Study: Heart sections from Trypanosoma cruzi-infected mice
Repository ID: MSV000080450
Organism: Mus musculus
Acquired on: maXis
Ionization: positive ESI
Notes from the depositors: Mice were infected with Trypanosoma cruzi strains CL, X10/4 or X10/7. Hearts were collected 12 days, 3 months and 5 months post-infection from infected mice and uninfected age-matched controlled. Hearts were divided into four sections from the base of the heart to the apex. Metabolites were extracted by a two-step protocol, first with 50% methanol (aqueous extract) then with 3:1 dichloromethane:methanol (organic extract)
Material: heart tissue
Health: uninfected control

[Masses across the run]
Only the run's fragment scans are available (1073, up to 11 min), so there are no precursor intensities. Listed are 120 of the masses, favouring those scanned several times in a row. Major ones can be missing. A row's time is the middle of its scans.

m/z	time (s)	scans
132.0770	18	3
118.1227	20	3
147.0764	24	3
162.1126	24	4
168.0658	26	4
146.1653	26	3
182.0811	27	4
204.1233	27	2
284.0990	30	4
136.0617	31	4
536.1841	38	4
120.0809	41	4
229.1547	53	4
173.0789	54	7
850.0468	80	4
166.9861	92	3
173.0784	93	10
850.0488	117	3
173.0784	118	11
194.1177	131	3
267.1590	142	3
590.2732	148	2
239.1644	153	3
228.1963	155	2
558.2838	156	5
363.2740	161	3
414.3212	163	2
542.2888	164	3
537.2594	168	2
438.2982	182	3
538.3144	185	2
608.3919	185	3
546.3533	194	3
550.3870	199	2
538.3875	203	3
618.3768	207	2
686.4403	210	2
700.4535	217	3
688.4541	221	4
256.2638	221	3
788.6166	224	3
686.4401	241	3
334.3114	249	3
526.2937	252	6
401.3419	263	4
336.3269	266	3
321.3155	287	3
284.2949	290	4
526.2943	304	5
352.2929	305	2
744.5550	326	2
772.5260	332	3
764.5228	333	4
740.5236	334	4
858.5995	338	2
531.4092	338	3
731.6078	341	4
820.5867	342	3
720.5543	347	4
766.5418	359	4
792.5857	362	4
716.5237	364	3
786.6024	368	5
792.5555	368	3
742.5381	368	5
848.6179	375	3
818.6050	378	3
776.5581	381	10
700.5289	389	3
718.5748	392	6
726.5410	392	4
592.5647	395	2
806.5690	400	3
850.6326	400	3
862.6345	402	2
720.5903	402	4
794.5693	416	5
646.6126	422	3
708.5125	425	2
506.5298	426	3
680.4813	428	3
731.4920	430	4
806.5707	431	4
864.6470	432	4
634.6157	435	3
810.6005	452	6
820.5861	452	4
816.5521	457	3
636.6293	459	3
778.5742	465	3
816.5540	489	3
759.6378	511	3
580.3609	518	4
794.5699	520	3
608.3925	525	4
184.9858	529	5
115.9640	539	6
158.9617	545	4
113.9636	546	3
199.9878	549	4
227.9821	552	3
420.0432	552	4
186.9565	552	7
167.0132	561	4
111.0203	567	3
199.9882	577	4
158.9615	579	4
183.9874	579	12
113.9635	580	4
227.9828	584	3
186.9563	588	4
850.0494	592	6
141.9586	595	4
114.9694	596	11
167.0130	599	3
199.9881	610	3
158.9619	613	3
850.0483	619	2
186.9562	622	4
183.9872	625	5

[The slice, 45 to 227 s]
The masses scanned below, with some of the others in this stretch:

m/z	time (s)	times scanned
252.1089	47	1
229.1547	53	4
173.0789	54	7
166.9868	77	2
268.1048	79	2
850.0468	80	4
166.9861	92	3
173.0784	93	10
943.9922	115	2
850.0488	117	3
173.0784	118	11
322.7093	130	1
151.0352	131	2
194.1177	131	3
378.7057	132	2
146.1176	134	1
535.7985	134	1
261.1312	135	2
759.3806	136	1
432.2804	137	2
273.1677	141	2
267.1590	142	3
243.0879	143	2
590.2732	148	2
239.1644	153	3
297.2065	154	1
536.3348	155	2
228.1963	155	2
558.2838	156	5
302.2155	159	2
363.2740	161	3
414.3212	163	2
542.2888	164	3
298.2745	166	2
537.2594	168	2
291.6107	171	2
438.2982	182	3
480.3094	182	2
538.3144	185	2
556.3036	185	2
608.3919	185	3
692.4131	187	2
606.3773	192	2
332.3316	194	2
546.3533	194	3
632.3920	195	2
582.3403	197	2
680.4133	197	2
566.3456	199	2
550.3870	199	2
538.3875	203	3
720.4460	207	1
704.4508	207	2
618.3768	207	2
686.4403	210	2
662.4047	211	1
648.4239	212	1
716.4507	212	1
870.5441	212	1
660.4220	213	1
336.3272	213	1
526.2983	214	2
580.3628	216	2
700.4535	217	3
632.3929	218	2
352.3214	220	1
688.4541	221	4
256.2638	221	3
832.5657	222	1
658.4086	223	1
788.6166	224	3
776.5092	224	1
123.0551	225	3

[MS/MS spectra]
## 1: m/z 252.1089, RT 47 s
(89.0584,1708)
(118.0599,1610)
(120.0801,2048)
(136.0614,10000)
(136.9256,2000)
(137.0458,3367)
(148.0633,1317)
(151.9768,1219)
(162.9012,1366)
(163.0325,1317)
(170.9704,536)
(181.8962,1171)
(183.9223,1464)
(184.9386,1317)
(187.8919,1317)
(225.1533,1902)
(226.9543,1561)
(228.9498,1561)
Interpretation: Likely formula C10H13N5O3 ([M+H]+, ion C10H14N5O3+).
Assigned peaks:
  118.0599 = C3H8N3O2+ (C7H6N2O lost)
  120.0801 = C8H10N+ (C2H4N4O3 lost)
  136.0614 = C5H6N5+ (C5H8O3 lost)
  137.0458 = C5H5N4O+ (C5H9NO2 lost)

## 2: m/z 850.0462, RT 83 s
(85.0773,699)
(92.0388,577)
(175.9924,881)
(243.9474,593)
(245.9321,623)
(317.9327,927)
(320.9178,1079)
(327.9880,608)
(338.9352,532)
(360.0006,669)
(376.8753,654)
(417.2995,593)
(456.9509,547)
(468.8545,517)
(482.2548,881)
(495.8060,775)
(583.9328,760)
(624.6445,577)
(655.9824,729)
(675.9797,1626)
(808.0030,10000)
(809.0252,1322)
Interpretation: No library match. No formula scored well. Losses from the precursor: C3H6 to 808.0030. Small ions: 85.0773 C4H9N2+.

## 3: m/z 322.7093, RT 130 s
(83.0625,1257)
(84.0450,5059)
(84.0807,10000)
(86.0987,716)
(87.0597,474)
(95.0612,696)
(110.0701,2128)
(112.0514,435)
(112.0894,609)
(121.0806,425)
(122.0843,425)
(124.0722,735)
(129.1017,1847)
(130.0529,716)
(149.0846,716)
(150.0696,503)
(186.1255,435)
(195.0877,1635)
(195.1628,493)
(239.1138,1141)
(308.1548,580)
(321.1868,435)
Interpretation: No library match. No formula scored well. Small ions: 95.0612 C5H7N2+, 84.0807 C5H10N+, 84.0450 C4H6NO+. Commonly read as 84.0807 (lysine or pipecolate immonium), 84.0450 (glutamate or glutamine fragment), though other structures fit.

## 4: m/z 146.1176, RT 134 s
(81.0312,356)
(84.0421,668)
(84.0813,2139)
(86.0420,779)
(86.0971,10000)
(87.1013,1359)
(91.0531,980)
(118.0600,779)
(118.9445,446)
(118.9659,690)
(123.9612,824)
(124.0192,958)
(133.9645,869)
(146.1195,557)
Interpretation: The ion is C7H16NO2+. This scan alone may not settle the call.
Assigned peaks:
  84.0813 = C5H10N+ (C2H6O2 lost)
  86.0971 = C5H12N+ (C2H4O2 lost)

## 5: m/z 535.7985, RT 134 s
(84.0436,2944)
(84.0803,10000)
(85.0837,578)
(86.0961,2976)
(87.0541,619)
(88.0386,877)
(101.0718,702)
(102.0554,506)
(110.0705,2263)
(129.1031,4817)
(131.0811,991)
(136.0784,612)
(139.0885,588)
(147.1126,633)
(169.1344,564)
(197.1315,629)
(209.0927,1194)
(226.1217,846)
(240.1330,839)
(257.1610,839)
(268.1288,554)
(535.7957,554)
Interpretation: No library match. No formula scored well. Small ions: 169.1344 C9H17N2O+, 129.1031 C6H13N2O+, 102.0554 C4H8NO2+, 101.0718 C4H9N2O+, 88.0386 C3H6NO2+, 87.0541 C3H7N2O+, 86.0961 C5H12N+, 84.0803 C5H10N+. Commonly read as 84.0803 (lysine or pipecolate immonium), though other structures fit.

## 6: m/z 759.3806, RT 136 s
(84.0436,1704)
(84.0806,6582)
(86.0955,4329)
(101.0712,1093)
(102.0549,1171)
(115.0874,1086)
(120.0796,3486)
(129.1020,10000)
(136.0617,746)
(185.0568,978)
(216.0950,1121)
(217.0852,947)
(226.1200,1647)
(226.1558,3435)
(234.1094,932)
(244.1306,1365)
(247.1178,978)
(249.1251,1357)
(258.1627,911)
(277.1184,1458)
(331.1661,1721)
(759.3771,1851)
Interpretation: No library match. No formula scored well. Small ions: 115.0874 C5H11N2O+, 102.0549 C4H8NO2+, 101.0712 C4H9N2O+, 86.0955 C5H12N+, 84.0806 C5H10N+. Commonly read as 84.0806 (lysine or pipecolate immonium), though other structures fit.

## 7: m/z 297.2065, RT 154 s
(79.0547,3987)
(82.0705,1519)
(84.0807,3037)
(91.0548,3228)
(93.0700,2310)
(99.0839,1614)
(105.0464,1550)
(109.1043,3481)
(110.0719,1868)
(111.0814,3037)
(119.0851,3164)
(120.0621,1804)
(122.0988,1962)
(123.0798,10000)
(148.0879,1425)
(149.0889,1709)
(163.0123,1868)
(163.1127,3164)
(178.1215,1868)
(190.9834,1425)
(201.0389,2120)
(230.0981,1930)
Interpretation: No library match. No formula scored well. Small ions: 163.1127 C11H15O+, 119.0851 C9H11+, 111.0814 C7H11O+, 93.0700 C7H9+, 91.0548 C7H7+, 84.0807 C5H10N+, 79.0547 C6H7+. Commonly read as 91.0548 (benzyl or tropylium), 84.0807 (lysine or pipecolate immonium), though other structures fit.

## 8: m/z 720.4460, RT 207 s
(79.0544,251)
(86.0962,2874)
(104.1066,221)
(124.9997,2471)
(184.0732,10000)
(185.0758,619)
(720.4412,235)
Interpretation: Probably PC 28:3;O3, C36H66NO11P, as [M+H]+.
Assigned peaks:
  86.0962 = C5H12N+
  720.4412 = C36H67NO11P+ precursor

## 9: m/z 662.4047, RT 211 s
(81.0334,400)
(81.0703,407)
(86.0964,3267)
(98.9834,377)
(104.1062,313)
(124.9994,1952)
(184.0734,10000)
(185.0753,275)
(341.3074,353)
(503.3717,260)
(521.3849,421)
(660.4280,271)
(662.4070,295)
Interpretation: Ion formula probably C33H61NO10P+.
Assigned peaks:
  81.0334 = C5H5O+
  81.0703 = C6H9+
  86.0964 = C5H12N+
  521.3849 = C31H53O6+ (C2H8NO4P lost)
  662.4070 = C33H61NO10P+ precursor

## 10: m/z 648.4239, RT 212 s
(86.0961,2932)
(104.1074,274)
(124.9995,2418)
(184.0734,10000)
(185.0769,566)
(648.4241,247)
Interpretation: Ion formula probably C33H63NO9P+.
Assigned peaks:
  86.0961 = C5H12N+
  648.4241 = C33H63NO9P+ precursor

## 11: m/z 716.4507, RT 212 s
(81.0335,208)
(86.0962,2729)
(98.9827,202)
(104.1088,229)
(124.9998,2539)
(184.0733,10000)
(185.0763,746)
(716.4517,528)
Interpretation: Ion formula probably C35H68NNaO10P+. This ion alone may not settle the call.
Assigned peaks:
  86.0962 = C5H12N+
  716.4517 = C35H68NNaO10P+ precursor

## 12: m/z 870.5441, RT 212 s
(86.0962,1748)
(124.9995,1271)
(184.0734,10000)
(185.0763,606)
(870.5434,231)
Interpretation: Ion formula probably C46H81NO12P+. Likely class: Glycerophospholipids.
Assigned peaks:
  86.0962 = C5H12N+
  870.5434 = C46H81NO12P+ precursor
Chance of each structure:
  CCCCCC(O)C=CC1C(=O)CC(O)C1CCCCCCC(=O)OC(COC(=O)CCCCCCCCc1oc(CCC)c(C)c1C)COP(=O)(O)OCC[N+](C)(C)C as [M+H]+: 0.15
  CCCCCC(O)C=CC1C(=O)CC(O)C1CCCCCCC(=O)OCC(COP(=O)(O)OCC[N+](C)(C)C)OC(=O)CCCCCCCCc1oc(CCC)c(C)c1C as [M+H]+: 0.08
  CCC=CCC(C=CC1C2CC(OO2)C1CC=CCCCC(=O)OC(COC(=O)CCCCCCCC=CCCCCCCCC)COP(=O)([O-])OCC[N+](C)(C)C)OO as [M+H]+: 0.03
  none of these: 0.74

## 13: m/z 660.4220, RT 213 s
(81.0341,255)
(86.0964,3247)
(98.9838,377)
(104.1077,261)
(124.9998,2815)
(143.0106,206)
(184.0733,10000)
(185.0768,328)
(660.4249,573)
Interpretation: A weak lead: PC 26:2;O2, C34H64NO10P, [M+H-H2O]+.
Assigned peaks:
  86.0964 = C5H12N+
  660.4249 = C34H63NO9P+ precursor

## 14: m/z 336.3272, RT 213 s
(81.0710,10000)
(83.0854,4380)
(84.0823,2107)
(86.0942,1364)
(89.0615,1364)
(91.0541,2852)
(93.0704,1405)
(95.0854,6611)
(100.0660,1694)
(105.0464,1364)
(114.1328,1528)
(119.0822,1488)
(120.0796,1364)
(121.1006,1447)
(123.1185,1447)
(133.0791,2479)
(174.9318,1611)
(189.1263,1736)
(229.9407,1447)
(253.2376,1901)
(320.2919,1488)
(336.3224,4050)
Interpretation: Ion formula probably C22H42NO+.
Assigned peaks:
  81.0710 = C6H9+
  83.0854 = C6H11+
  91.0541 = C7H7+
  93.0704 = C7H9+
  95.0854 = C7H11+
  120.0796 = C8H10N+
  121.1006 = C9H13+
  320.2919 = C21H38NO+ (CH4 lost)
  336.3224 = C22H42NO+ precursor

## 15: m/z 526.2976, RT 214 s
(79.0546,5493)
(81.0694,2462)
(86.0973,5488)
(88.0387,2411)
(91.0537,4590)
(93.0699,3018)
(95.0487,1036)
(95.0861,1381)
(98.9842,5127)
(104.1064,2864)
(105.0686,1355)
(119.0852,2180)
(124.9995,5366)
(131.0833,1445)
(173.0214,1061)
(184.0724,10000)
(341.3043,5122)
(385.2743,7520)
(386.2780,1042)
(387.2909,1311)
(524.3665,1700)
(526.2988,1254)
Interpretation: Ion formula probably C27H45NO7P+.
Assigned peaks:
  79.0546 = C6H7+
  81.0694 = C6H9+
  86.0973 = C5H12N+
  88.0387 = C3H6NO2+
  91.0537 = C7H7+
  93.0699 = C7H9+
  95.0487 = C6H7O+
  95.0861 = C7H11+
  98.9842 = H4O4P+
  104.1064 = C5H14NO+
  105.0686 = C8H9+
  119.0852 = C9H11+
  173.0214 = C3H10O6P+
  341.3043 = C21H41O3+ (C6H4NO4P lost)
  385.2743 = C25H37O3+ (C2H8NO4P lost)
  387.2909 = C25H39O3+ (C2H6NO4P lost)

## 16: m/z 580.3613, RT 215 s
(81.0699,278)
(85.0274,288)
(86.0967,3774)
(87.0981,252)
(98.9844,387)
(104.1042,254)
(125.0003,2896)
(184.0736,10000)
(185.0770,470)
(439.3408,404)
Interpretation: Likely formula C28H54NO9P ([M+H]+, ion C28H55NO9P+). Likely class: Glycerophospholipids.
Assigned peaks:
  86.0967 = C5H12N+
  439.3408 = C26H47O5+ (C2H8NO4P lost)

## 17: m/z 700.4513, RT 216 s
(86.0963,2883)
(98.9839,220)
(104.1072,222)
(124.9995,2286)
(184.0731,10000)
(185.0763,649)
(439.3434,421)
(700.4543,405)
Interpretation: Ion formula probably C35H68NNaO9P+. This ion alone may not settle the call.
Assigned peaks:
  86.0963 = C5H12N+
  439.3434 = C26H47O5+
  700.4543 = C35H68NNaO9P+ precursor

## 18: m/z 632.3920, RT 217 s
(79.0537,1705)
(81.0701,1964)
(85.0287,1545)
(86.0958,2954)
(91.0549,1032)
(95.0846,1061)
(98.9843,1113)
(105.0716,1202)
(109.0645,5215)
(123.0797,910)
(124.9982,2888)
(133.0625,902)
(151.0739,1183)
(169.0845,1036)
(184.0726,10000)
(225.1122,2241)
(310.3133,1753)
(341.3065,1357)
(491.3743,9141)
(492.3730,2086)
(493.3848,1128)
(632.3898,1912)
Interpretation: Ion formula probably C32H59NO9P+. Likely class: Glycerophospholipids.
Assigned peaks:
  79.0537 = C6H7+
  81.0701 = C6H9+
  85.0287 = C4H5O2+
  86.0958 = C5H12N+
  91.0549 = C7H7+
  95.0846 = C7H11+
  98.9843 = H4O4P+
  109.0645 = C7H9O+
  123.0797 = C8H11O+
  151.0739 = C9H11O2+
  169.0845 = C9H13O3+
  225.1122 = C12H17O4+
  341.3065 = C21H41O3+
  491.3743 = C30H51O5+ (C2H8NO4P lost)
  493.3848 = C30H53O5+ (C2H6NO4P lost)
  632.3898 = C32H59NO9P+ precursor

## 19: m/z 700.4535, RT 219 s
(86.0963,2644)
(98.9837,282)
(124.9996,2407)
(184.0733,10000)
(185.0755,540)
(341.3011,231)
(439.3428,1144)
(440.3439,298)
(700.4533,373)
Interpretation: The ion is C35H68NNaO9P+. This ion alone may not settle the call.
Assigned peaks:
  86.0963 = C5H12N+
  439.3428 = C26H47O5+
  700.4533 = C35H68NNaO9P+ precursor

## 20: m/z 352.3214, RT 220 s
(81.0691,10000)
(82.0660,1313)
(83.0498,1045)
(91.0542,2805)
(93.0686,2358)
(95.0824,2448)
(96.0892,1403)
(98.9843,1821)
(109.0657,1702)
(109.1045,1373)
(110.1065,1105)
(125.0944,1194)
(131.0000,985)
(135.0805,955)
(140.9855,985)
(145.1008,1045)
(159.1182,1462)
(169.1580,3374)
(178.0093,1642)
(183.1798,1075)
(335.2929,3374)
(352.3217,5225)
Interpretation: Ion formula probably C22H42NO2+.
Assigned peaks:
  81.0691 = C6H9+
  82.0660 = C5H8N+
  83.0498 = C5H7O+
  91.0542 = C7H7+
  93.0686 = C7H9+
  109.0657 = C7H9O+
  135.0805 = C9H11O+
  145.1008 = C11H13+
  169.1580 = C11H21O+ (C11H21NO lost)
  335.2929 = C22H39O2+ (NH3 lost)
  352.3217 = C22H42NO2+ precursor

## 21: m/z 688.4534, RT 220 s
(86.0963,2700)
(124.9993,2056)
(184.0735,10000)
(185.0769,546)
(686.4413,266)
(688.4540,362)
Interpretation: Ion formula probably C36H67NO9P+. Likely class: Glycerophospholipids.
Assigned peaks:
  86.0963 = C5H12N+
  688.4540 = C36H67NO9P+ precursor

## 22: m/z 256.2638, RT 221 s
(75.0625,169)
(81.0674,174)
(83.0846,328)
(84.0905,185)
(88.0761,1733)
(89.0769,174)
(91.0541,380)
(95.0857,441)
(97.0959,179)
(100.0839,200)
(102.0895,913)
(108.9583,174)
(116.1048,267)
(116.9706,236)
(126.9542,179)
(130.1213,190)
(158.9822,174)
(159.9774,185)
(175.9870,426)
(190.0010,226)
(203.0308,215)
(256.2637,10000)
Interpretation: Likely formula C16H33NO ([M+H]+, ion C16H34NO+).

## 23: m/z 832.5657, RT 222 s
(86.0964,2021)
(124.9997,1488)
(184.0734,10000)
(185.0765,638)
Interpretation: Ion formula probably C44H83NO11P+. Likely class: Glycerophospholipids.
Assigned peaks:
  86.0964 = C5H12N+

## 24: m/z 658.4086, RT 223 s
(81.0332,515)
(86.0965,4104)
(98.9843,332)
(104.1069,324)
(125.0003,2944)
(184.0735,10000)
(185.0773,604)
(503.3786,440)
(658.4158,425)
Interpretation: Ion formula probably C32H62NNaO9P+. This ion alone may not settle the call.
Assigned peaks:
  81.0332 = C5H5O+
  86.0965 = C5H12N+

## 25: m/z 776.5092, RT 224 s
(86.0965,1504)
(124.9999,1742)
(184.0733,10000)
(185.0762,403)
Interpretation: Ion formula probably C40H75NO11P+. Likely class: Glycerophospholipids.
Assigned peaks:
  86.0965 = C5H12N+
Chance of each structure for C40H74NO11P [M+H]+:
  CCCCCCCCCCCCCC(=O)OCC(COP(=O)([O-])OCC[N+](C)(C)C)OC(=O)CC=CCC1C(O)CC(O)C1C=CC(O)CCCCC: 0.07
  CCCCCCCCCCCCCC(=O)OC(COC(=O)CC=CCC1C(O)CC(O)C1C=CC(O)CCCCC)COP(=O)([O-])OCC[N+](C)(C)C: 0.05
  none of these: 0.88

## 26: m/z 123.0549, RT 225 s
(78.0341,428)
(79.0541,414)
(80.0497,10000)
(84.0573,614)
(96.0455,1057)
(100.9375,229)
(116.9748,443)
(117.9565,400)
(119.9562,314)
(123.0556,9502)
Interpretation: [M+H]+ of C6H6N2O, probably Nicotinamide, NC(=O)c1cccnc1. Likely class: Pyridines and derivatives.
Assigned peaks:
  78.0341 = C5H4N+ (CH3NO lost)
  80.0497 = C5H6N+ (HNCO lost)
  96.0455 = C5H6NO+ (HCN lost)
  123.0556 = C6H7N2O+ precursor
Chance of each structure for C6H6N2O [M+H]+:
  Nicotinamide, NC(=O)c1cccnc1: 0.86
  none of these: 0.14

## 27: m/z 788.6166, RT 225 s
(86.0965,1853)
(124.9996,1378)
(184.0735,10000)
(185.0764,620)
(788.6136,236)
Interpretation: [M+H]+ of PC 36:1, C44H86NO8P (rule-based lipid annotation).
Assigned peaks:
  86.0965 = C5H12N+
  788.6136 = C44H87NO8P+ precursor

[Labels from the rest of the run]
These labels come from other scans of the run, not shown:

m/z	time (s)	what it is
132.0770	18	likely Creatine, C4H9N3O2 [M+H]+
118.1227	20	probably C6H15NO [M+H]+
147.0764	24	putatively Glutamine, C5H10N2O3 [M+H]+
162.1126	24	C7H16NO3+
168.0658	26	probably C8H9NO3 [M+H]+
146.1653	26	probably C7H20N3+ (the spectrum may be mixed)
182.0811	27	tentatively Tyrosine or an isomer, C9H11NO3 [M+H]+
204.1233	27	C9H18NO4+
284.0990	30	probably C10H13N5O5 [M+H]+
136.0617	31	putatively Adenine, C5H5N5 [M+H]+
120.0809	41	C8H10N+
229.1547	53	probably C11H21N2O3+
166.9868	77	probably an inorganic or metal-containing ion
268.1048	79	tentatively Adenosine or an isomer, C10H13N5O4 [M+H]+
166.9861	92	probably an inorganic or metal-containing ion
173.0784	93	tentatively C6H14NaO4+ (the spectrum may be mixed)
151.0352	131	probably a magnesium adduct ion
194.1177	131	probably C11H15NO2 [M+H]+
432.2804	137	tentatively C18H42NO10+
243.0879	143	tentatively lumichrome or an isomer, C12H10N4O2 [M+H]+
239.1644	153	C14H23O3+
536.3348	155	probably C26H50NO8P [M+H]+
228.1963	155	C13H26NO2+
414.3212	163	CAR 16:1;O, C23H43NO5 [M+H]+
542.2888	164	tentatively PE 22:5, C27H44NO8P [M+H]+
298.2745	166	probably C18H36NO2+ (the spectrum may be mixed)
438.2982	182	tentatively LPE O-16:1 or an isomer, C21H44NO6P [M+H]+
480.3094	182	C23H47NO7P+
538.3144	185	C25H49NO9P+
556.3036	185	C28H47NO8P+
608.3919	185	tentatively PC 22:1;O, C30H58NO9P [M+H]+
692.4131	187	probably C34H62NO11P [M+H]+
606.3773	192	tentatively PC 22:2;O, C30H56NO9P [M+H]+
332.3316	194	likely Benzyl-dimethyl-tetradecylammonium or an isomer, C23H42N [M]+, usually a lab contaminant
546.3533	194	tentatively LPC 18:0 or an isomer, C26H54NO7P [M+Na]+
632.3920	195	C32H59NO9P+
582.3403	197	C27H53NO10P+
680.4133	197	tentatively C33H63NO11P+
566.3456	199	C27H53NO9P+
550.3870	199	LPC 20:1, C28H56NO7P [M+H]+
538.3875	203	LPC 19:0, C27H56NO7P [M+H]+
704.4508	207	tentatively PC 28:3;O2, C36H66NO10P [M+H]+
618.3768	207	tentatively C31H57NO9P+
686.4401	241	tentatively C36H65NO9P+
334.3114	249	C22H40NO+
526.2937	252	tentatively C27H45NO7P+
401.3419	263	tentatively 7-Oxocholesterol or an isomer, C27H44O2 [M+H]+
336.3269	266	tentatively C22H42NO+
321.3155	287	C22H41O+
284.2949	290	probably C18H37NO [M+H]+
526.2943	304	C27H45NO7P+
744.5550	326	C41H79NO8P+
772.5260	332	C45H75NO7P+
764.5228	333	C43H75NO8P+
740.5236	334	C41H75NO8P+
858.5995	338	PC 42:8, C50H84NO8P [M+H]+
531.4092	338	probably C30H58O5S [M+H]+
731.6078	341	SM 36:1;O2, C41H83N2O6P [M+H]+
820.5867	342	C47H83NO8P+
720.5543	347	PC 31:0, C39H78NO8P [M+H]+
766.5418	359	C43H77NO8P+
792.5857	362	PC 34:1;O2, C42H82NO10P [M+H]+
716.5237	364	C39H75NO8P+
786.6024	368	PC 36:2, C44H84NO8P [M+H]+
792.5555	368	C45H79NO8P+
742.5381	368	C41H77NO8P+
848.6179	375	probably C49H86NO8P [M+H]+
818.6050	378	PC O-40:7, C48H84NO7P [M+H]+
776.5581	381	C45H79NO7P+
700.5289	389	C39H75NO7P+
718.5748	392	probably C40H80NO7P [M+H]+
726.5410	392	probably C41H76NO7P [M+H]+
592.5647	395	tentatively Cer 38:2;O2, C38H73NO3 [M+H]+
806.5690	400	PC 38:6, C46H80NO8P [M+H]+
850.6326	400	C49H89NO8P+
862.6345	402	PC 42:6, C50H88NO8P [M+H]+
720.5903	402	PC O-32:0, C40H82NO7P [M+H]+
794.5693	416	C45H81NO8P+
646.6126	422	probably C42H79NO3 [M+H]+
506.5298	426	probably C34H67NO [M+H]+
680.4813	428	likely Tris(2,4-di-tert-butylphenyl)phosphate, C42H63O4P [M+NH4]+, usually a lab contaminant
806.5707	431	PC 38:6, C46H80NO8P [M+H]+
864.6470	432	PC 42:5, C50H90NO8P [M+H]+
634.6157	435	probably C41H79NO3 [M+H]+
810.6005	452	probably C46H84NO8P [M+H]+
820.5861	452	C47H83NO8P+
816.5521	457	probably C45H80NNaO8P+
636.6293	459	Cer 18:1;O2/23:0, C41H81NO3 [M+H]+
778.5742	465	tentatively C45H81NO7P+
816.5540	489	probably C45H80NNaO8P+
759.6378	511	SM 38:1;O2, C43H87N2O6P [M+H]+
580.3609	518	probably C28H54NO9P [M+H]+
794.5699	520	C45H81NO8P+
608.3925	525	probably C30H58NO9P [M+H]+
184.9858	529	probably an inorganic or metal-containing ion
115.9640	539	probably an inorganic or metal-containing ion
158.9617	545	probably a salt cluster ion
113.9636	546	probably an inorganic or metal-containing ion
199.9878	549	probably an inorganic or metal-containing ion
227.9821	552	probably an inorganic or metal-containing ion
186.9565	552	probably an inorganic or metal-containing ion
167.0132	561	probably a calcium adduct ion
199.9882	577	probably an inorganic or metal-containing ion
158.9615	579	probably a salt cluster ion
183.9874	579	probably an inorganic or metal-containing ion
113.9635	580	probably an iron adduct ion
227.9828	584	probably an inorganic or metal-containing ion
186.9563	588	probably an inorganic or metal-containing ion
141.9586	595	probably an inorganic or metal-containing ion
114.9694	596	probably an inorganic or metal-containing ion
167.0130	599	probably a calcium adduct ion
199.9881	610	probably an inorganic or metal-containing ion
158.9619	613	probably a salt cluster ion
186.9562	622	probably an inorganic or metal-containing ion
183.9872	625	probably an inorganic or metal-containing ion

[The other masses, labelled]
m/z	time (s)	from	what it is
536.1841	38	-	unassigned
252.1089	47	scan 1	probably C10H13N5O3 [M+H]+
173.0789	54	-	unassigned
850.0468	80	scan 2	unassigned
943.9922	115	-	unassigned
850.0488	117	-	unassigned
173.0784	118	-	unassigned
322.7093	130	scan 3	unassigned
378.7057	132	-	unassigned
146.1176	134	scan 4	probably C7H16NO2+
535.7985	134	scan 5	unassigned
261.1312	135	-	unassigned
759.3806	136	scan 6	unassigned
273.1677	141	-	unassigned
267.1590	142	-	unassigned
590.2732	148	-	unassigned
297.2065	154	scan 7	unassigned
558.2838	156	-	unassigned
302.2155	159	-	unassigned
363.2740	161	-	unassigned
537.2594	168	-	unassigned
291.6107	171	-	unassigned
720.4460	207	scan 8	likely PC 28:3;O3, C36H66NO11P [M+H]+
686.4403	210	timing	probably [M+H-H2O]+ of the molecule that gives 704.4508 (tentatively PC 28:3;O2)
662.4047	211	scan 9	tentatively C33H61NO10P+
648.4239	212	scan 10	tentatively C33H63NO9P+
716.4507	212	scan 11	tentatively C35H68NNaO10P+
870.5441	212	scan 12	tentatively C46H81NO12P+
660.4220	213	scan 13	tentatively PC 26:2;O2, C34H64NO10P [M+H-H2O]+
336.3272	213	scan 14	tentatively C22H42NO+
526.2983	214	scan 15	tentatively C27H45NO7P+
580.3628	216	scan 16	probably C28H54NO9P [M+H]+
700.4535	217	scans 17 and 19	tentatively C35H68NNaO9P+
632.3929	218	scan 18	tentatively C32H59NO9P+
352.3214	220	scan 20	tentatively C22H42NO2+
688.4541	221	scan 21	tentatively C36H67NO9P+
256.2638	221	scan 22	probably C16H33NO [M+H]+
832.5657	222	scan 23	tentatively C44H83NO11P+
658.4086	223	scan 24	tentatively C32H62NNaO9P+
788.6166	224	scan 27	PC 36:1, C44H86NO8P [M+H]+
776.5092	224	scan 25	tentatively C40H75NO11P+
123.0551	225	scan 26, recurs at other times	likely Nicotinamide, C6H6N2O [M+H]+ (perhaps background, or a peak's tail)
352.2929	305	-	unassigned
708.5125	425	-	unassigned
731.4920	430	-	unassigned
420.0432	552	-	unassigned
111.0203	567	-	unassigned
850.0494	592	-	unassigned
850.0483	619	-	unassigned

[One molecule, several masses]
- At 207 s, 2 masses probably come from one molecule, tentatively PC 28:3;O2 (C36H66NO10P): 704.4508 [M+H]+ and 686.4403 [M+H-H2O]+.